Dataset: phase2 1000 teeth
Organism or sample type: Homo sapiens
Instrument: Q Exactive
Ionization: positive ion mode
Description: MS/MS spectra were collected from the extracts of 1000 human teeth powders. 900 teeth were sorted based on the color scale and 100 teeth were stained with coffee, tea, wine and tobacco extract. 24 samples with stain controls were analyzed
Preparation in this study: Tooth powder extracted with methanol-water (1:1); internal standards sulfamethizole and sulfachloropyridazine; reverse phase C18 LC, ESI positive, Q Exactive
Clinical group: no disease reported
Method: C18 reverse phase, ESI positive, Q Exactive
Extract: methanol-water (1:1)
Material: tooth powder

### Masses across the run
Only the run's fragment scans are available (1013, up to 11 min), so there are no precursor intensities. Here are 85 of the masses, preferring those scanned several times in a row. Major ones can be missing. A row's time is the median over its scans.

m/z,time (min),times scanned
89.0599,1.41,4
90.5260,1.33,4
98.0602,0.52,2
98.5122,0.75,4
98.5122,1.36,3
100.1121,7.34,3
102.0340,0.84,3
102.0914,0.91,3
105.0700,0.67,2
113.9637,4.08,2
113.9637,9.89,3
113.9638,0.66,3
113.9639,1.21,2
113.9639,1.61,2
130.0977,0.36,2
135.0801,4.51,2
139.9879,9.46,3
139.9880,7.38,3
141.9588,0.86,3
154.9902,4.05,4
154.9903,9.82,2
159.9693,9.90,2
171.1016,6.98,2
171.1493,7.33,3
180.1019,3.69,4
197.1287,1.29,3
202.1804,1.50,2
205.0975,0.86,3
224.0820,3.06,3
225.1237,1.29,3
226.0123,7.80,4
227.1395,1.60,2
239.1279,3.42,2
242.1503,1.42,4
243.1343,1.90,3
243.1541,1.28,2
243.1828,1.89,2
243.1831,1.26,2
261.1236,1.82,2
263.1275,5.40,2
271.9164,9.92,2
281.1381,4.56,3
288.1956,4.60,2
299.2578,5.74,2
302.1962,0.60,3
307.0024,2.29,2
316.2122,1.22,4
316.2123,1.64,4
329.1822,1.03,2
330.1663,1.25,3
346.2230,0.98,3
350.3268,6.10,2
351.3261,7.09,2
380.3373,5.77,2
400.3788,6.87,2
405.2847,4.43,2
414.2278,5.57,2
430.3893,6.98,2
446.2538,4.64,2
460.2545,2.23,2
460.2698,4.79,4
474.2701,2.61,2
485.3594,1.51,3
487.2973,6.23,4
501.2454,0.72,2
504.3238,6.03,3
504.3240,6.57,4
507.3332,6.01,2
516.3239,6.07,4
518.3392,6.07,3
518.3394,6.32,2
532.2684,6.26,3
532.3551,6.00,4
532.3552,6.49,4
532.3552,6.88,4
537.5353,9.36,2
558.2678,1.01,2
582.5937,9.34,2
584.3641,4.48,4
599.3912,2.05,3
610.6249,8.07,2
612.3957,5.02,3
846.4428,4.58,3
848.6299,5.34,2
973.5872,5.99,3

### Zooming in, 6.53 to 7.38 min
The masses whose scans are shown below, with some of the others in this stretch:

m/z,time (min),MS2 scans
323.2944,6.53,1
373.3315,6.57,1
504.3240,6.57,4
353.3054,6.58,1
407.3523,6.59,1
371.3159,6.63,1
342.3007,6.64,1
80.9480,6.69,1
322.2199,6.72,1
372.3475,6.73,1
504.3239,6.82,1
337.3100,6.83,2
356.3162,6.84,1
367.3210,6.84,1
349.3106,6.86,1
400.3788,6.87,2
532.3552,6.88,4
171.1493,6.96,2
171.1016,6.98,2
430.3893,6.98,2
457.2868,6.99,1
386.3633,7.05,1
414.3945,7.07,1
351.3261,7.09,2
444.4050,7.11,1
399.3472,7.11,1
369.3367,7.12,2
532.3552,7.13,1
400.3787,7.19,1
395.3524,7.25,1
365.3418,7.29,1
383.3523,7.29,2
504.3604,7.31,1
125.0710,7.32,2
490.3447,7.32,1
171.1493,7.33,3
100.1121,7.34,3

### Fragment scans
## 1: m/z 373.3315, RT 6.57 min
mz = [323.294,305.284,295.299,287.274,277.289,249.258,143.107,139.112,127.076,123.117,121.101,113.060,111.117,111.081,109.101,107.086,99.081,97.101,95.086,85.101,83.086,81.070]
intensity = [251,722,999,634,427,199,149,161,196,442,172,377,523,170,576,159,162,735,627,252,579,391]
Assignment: Ion C22H45O4+, likely [M+H]+ of C22H44O4; structure open.
Peaks:
81.070 C6H9+
83.086 C6H11+
85.101 C6H13+
95.086 C7H11+
97.101 C7H13+
99.081 C6H11O+
107.086 C8H11+
109.101 C8H13+
111.081 C7H11O+
111.117 C8H15+
113.060 C6H9O2+
121.101 C9H13+
123.117 C9H15+
127.076 C7H11O2+
139.112 C9H15O+
143.107 C8H15O2+
277.289 C20H37+
287.274 C21H35+
295.299 C20H39O+
305.284 C21H37O+
323.294 C21H39O2+

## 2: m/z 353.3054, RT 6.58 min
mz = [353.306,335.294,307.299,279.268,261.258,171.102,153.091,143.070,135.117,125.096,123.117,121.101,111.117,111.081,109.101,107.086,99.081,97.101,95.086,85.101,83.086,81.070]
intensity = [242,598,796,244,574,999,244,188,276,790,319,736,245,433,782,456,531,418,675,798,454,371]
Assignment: Ion formula C22H41O3+; adduct and structure open.
Peaks:
81.070 C6H9+
83.086 C6H11+
85.101 C6H13+
95.086 C7H11+
97.101 C7H13+
99.081 C6H11O+
107.086 C8H11+
109.101 C8H13+
111.081 C7H11O+
111.117 C8H15+
121.101 C9H13+
123.117 C9H15+
125.096 C8H13O+
135.117 C10H15+
143.070 C7H11O3+
153.091 C9H13O2+
171.102 C9H15O3+
261.258 C19H33+
279.268 C19H35O+
307.299 C21H39O+
335.294 C22H39O2+
353.306 C22H41O3+ precursor

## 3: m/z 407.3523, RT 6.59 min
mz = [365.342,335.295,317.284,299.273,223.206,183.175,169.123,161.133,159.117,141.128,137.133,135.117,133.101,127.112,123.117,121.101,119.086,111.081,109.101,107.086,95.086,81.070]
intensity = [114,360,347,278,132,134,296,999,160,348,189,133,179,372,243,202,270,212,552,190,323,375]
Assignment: Best ion formula, uncertain: C26H47O3+.
Peaks:
81.070 C6H9+
95.086 C7H11+
107.086 C8H11+
109.101 C8H13+
111.081 C7H11O+
119.086 C9H11+
121.101 C9H13+
123.117 C9H15+
127.112 C8H15O+
133.101 C10H13+
135.117 C10H15+
137.133 C10H17+
141.128 C9H17O+
159.117 C12H15+
161.133 C12H17+
169.123 C10H17O2+
183.175 C12H23O+
223.206 C15H27O+
317.284 C22H37O+
335.295 C22H39O2+
365.342 C24H45O2+

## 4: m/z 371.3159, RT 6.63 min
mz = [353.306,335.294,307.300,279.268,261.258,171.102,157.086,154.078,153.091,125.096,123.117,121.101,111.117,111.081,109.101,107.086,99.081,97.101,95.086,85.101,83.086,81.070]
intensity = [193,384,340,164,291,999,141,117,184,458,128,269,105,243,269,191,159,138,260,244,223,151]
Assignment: Ion C22H43O4+, likely [M+H]+ of C22H42O4; structure open.
Peaks:
81.070 C6H9+
83.086 C6H11+
85.101 C6H13+
95.086 C7H11+
97.101 C7H13+
99.081 C6H11O+
107.086 C8H11+
109.101 C8H13+
111.081 C7H11O+
111.117 C8H15+
121.101 C9H13+
123.117 C9H15+
125.096 C8H13O+
153.091 C9H13O2+
157.086 C8H13O3+
171.102 C9H15O3+
261.258 C19H33+
279.268 C19H35O+
307.300 C21H39O+
335.294 C22H39O2+
353.306 C22H41O3+

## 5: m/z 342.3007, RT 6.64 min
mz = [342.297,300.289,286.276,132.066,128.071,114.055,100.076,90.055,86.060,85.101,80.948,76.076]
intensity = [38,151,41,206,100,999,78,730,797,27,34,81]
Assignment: Best ion formula, uncertain: C20H40NO3+.
Peaks:
76.076 C3H10NO+
86.060 C4H8NO+
90.055 C3H8NO2+
100.076 C5H10NO+
114.055 C5H8NO2+
128.071 C6H10NO2+
132.066 C5H10NO3+
300.289 C18H38NO2+
342.297 C20H40NO3+ precursor

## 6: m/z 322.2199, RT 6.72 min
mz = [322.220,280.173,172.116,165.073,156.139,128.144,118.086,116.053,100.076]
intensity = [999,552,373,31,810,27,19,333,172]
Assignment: Best ion formula, uncertain: C19H32NOS+.
Peaks:
100.076 C5H10NO+
116.053 C5H10NS+
156.139 C9H18NO+
172.116 C9H18NS+
280.173 C16H26NOS+
322.220 C19H32NOS+ precursor

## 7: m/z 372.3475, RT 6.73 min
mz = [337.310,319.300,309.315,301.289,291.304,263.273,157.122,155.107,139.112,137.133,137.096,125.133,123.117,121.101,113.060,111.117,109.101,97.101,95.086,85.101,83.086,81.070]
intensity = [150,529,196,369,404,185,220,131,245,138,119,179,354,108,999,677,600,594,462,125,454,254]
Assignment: Ion C22H46NO3+, likely [M+NH4]+ of C22H42O3; structure open.
Peaks:
81.070 C6H9+
83.086 C6H11+
85.101 C6H13+
95.086 C7H11+
97.101 C7H13+
109.101 C8H13+
111.117 C8H15+
113.060 C6H9O2+
121.101 C9H13+
123.117 C9H15+
125.133 C9H17+
137.096 C9H13O+
137.133 C10H17+
139.112 C9H15O+
155.107 C9H15O2+
157.122 C9H17O2+
263.273 C19H35+
291.304 C21H39+
301.289 C22H37+
309.315 C21H41O+
319.300 C22H39O+
337.310 C22H41O2+

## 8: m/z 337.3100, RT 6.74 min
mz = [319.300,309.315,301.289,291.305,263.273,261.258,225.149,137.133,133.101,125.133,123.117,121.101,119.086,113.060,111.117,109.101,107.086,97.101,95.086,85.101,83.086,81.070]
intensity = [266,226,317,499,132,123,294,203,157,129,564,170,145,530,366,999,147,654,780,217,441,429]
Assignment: Ion formula C22H41O2+; adduct and structure open.
Peaks:
81.070 C6H9+
83.086 C6H11+
85.101 C6H13+
95.086 C7H11+
97.101 C7H13+
107.086 C8H11+
109.101 C8H13+
111.117 C8H15+
113.060 C6H9O2+
119.086 C9H11+
121.101 C9H13+
123.117 C9H15+
125.133 C9H17+
133.101 C10H13+
137.133 C10H17+
261.258 C19H33+
263.273 C19H35+
291.305 C21H39+
301.289 C22H37+
309.315 C21H41O+
319.300 C22H39O+

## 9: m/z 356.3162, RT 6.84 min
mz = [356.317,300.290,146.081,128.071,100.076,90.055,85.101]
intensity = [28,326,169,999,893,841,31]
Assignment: Ion formula C21H42NO3+; adduct and structure open.
Peaks:
90.055 C3H8NO2+
100.076 C5H10NO+
128.071 C6H10NO2+
146.081 C6H12NO3+
300.290 C18H38NO2+
356.317 C21H42NO3+ precursor
Structure candidates for C21H41NO3 [M+H]+, most likely first:
2-[methyl(octadecanoyl)amino]acetic acid, CCCCCCCCCCCCCCCCCC(=O)N(C)CC(=O)O, p=12%
3-(octadecanoylamino)propanoic acid, CCCCCCCCCCCCCCCCCC(=O)NCCC(=O)O, p=5%
N-Stearoyl alanine, CCCCCCCCCCCCCCCCCC(=O)NC(C)C(=O)O, p=4%
other, p=79%

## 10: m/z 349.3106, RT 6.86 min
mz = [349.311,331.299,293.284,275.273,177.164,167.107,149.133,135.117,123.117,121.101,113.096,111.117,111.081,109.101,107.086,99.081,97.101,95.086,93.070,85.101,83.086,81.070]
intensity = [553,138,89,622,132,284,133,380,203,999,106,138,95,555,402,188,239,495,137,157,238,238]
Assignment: Ion formula C23H41O2+; adduct and structure open.
Peaks:
81.070 C6H9+
83.086 C6H11+
85.101 C6H13+
93.070 C7H9+
95.086 C7H11+
97.101 C7H13+
99.081 C6H11O+
107.086 C8H11+
109.101 C8H13+
111.081 C7H11O+
111.117 C8H15+
113.096 C7H13O+
121.101 C9H13+
123.117 C9H15+
135.117 C10H15+
149.133 C11H17+
167.107 C10H15O2+
177.164 C13H21+
275.273 C20H35+
293.284 C20H37O+
331.299 C23H39O+
349.311 C23H41O2+ precursor

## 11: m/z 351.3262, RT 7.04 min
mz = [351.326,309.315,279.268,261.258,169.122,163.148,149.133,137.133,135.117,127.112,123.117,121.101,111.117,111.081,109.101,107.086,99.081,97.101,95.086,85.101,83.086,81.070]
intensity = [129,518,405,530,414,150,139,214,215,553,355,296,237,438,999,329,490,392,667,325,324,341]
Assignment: Ion formula C23H43O2+; adduct and structure open.
Peaks:
81.070 C6H9+
83.086 C6H11+
85.101 C6H13+
95.086 C7H11+
97.101 C7H13+
99.081 C6H11O+
107.086 C8H11+
109.101 C8H13+
111.081 C7H11O+
111.117 C8H15+
121.101 C9H13+
123.117 C9H15+
127.112 C8H15O+
135.117 C10H15+
137.133 C10H17+
149.133 C11H17+
163.148 C12H19+
169.122 C10H17O2+
261.258 C19H33+
279.268 C19H35O+
309.315 C21H41O+
351.326 C23H43O2+ precursor

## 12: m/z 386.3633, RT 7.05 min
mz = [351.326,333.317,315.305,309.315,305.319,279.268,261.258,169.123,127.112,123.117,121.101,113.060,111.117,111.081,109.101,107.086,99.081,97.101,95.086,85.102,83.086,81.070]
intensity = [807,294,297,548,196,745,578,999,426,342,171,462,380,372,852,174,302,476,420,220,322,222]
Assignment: Ion C23H48NO3+, likely [M+NH4]+ of C23H44O3; structure open.
Peaks:
81.070 C6H9+
83.086 C6H11+
85.102 C6H13+
95.086 C7H11+
97.101 C7H13+
99.081 C6H11O+
107.086 C8H11+
109.101 C8H13+
111.081 C7H11O+
111.117 C8H15+
113.060 C6H9O2+
121.101 C9H13+
123.117 C9H15+
127.112 C8H15O+
169.123 C10H17O2+
309.315 C21H41O+
315.305 C23H39+
333.317 C23H41O+
351.326 C23H43O2+

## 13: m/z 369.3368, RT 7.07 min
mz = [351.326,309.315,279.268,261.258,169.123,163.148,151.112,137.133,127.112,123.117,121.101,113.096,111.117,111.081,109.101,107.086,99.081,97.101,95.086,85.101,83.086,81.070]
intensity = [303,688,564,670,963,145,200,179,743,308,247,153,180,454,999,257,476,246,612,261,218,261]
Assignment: Elutes with scan 12, and together they fit one molecule, C23H44O3, as [M+NH4]+ there and [M+H]+ here. That would make the ion C23H45O3+.
Peaks:
81.070 C6H9+
83.086 C6H11+
85.101 C6H13+
95.086 C7H11+
97.101 C7H13+
99.081 C6H11O+
107.086 C8H11+
109.101 C8H13+
111.081 C7H11O+
111.117 C8H15+
113.096 C7H13O+
121.101 C9H13+
123.117 C9H15+
127.112 C8H15O+
137.133 C10H17+
151.112 C10H15O+
163.148 C12H19+
169.123 C10H17O2+
279.268 C19H35O+
309.315 C21H41O+
351.326 C23H43O2+

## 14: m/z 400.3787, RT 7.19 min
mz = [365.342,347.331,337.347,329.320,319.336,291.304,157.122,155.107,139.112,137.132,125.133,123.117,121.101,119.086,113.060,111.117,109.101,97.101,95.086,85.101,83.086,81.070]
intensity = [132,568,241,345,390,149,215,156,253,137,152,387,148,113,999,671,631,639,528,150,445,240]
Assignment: Ion C24H50NO3+, likely [M+NH4]+ of C24H46O3; structure open.
Peaks:
81.070 C6H9+
83.086 C6H11+
85.101 C6H13+
95.086 C7H11+
97.101 C7H13+
109.101 C8H13+
111.117 C8H15+
113.060 C6H9O2+
119.086 C9H11+
121.101 C9H13+
123.117 C9H15+
125.133 C9H17+
137.132 C10H17+
139.112 C9H15O+
155.107 C9H15O2+
157.122 C9H17O2+
291.304 C21H39+
319.336 C23H43+
329.320 C24H41+
337.347 C23H45O+
347.331 C24H43O+
365.342 C24H45O2+
Structure candidates for C24H46O3 [M+NH4]+, most likely first:
CC(C)CCCC(C)CCCC(C)CCCC1CCC(C(C)C(=O)O)OC1, p=37%
other, p=63%

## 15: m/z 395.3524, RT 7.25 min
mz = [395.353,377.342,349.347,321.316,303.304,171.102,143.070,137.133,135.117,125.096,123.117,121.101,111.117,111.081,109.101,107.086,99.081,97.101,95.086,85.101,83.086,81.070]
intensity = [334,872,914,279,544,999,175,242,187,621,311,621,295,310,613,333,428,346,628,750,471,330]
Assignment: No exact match. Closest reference: FA 22:1 ([M+H]+ 339.3258), shifted by +56.0262 (+C3H4O). Likely C25H46O3, observed as [M+H]+. The formula is firmer than the structure.
Peaks:
81.070 C6H9+
83.086 C6H11+
85.101 C6H13+
95.086 C7H11+
97.101 C7H13+
99.081 C6H11O+
107.086 C8H11+
109.101 C8H13+
111.081 C7H11O+
111.117 C8H15+
121.101 C9H13+
123.117 C9H15+
125.096 C8H13O+
135.117 C10H15+
137.133 C10H17+
303.304 C22H39+
321.316 C22H41O+
377.342 C25H45O2+
395.353 C25H47O3+ precursor

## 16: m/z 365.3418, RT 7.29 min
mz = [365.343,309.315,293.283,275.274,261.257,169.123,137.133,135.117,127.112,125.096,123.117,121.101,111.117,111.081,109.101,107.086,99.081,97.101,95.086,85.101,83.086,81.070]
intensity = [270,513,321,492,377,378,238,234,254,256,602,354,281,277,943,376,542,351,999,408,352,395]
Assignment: Ion formula C24H45O2+; adduct and structure open.
Peaks:
81.070 C6H9+
83.086 C6H11+
85.101 C6H13+
95.086 C7H11+
97.101 C7H13+
99.081 C6H11O+
107.086 C8H11+
109.101 C8H13+
111.081 C7H11O+
111.117 C8H15+
121.101 C9H13+
123.117 C9H15+
125.096 C8H13O+
127.112 C8H15O+
135.117 C10H15+
137.133 C10H17+
169.123 C10H17O2+
261.257 C19H33+
275.274 C20H35+
309.315 C21H41O+
365.343 C24H45O2+ precursor

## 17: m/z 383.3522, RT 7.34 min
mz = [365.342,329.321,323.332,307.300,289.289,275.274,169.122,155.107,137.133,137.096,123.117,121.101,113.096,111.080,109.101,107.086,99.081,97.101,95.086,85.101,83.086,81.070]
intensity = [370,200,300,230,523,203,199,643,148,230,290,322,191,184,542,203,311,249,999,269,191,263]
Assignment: Ion C24H47O3+, likely [M+H]+ of C24H46O3; structure open.
Peaks:
81.070 C6H9+
83.086 C6H11+
85.101 C6H13+
95.086 C7H11+
97.101 C7H13+
99.081 C6H11O+
107.086 C8H11+
109.101 C8H13+
111.080 C7H11O+
113.096 C7H13O+
121.101 C9H13+
123.117 C9H15+
137.096 C9H13O+
137.133 C10H17+
155.107 C9H15O2+
169.122 C10H17O2+
289.289 C21H37+
307.300 C21H39O+
323.332 C22H43O+
329.321 C24H41+
365.342 C24H45O2+

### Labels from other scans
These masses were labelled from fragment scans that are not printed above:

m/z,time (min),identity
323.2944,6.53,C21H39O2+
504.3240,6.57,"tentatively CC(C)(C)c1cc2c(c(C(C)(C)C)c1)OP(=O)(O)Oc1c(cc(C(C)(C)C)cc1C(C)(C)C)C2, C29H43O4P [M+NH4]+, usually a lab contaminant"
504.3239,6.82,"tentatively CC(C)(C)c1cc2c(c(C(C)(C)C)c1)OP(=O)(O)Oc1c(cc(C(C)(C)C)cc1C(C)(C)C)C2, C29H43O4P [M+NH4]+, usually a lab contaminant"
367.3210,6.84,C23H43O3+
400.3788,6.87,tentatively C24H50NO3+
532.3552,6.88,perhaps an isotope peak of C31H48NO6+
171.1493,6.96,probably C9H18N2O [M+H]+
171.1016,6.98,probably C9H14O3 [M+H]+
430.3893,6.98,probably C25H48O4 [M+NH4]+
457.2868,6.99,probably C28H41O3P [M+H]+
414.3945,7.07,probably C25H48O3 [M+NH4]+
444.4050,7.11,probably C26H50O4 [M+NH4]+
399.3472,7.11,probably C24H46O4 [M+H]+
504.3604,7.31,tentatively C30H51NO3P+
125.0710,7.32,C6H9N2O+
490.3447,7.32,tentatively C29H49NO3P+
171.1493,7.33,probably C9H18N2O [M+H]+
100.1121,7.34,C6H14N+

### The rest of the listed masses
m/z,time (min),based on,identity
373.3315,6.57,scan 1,probably C22H44O4 [M+H]+
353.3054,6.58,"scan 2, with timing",probably [M+H-H2O]+ of the molecule that gives 371.3159 (C22H42O4)
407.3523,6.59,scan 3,tentatively C26H47O3+
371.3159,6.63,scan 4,probably C22H42O4 [M+H]+
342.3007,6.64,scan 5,tentatively C20H40NO3+
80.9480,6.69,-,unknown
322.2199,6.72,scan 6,tentatively C19H32NOS+
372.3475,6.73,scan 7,probably C22H42O3 [M+NH4]+
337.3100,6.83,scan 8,C22H41O2+
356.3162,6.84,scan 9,C21H42NO3+
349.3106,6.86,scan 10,C23H41O2+
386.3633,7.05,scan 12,probably C23H44O3 [M+NH4]+
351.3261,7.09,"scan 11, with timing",probably [M+H-H2O]+ of the molecule that gives 386.3633 (C23H44O3)
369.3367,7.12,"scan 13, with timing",probably [M+H]+ of the molecule that gives 386.3633 (C23H44O3)
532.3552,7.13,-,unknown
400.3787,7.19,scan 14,probably C24H46O3 [M+NH4]+
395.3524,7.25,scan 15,probably C25H46O3 [M+H]+
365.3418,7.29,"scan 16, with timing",probably [M+H-H2O]+ of the molecule that gives 383.3523 (C24H46O3)
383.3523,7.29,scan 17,probably C24H46O3 [M+H]+

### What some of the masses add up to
- At 6.63 min, 2 masses probably come from one molecule, C22H42O4: 371.3159 [M+H]+ and 353.3054 [M+H-H2O]+.
- At 7.05 min, 3 masses probably come from one molecule, C23H44O3: 386.3633 [M+NH4]+, 369.3367 [M+H]+ and 351.3261 [M+H-H2O]+.
- At 7.29 min, 2 masses probably come from one molecule, C24H46O3: 383.3523 [M+H]+ and 365.3418 [M+H-H2O]+.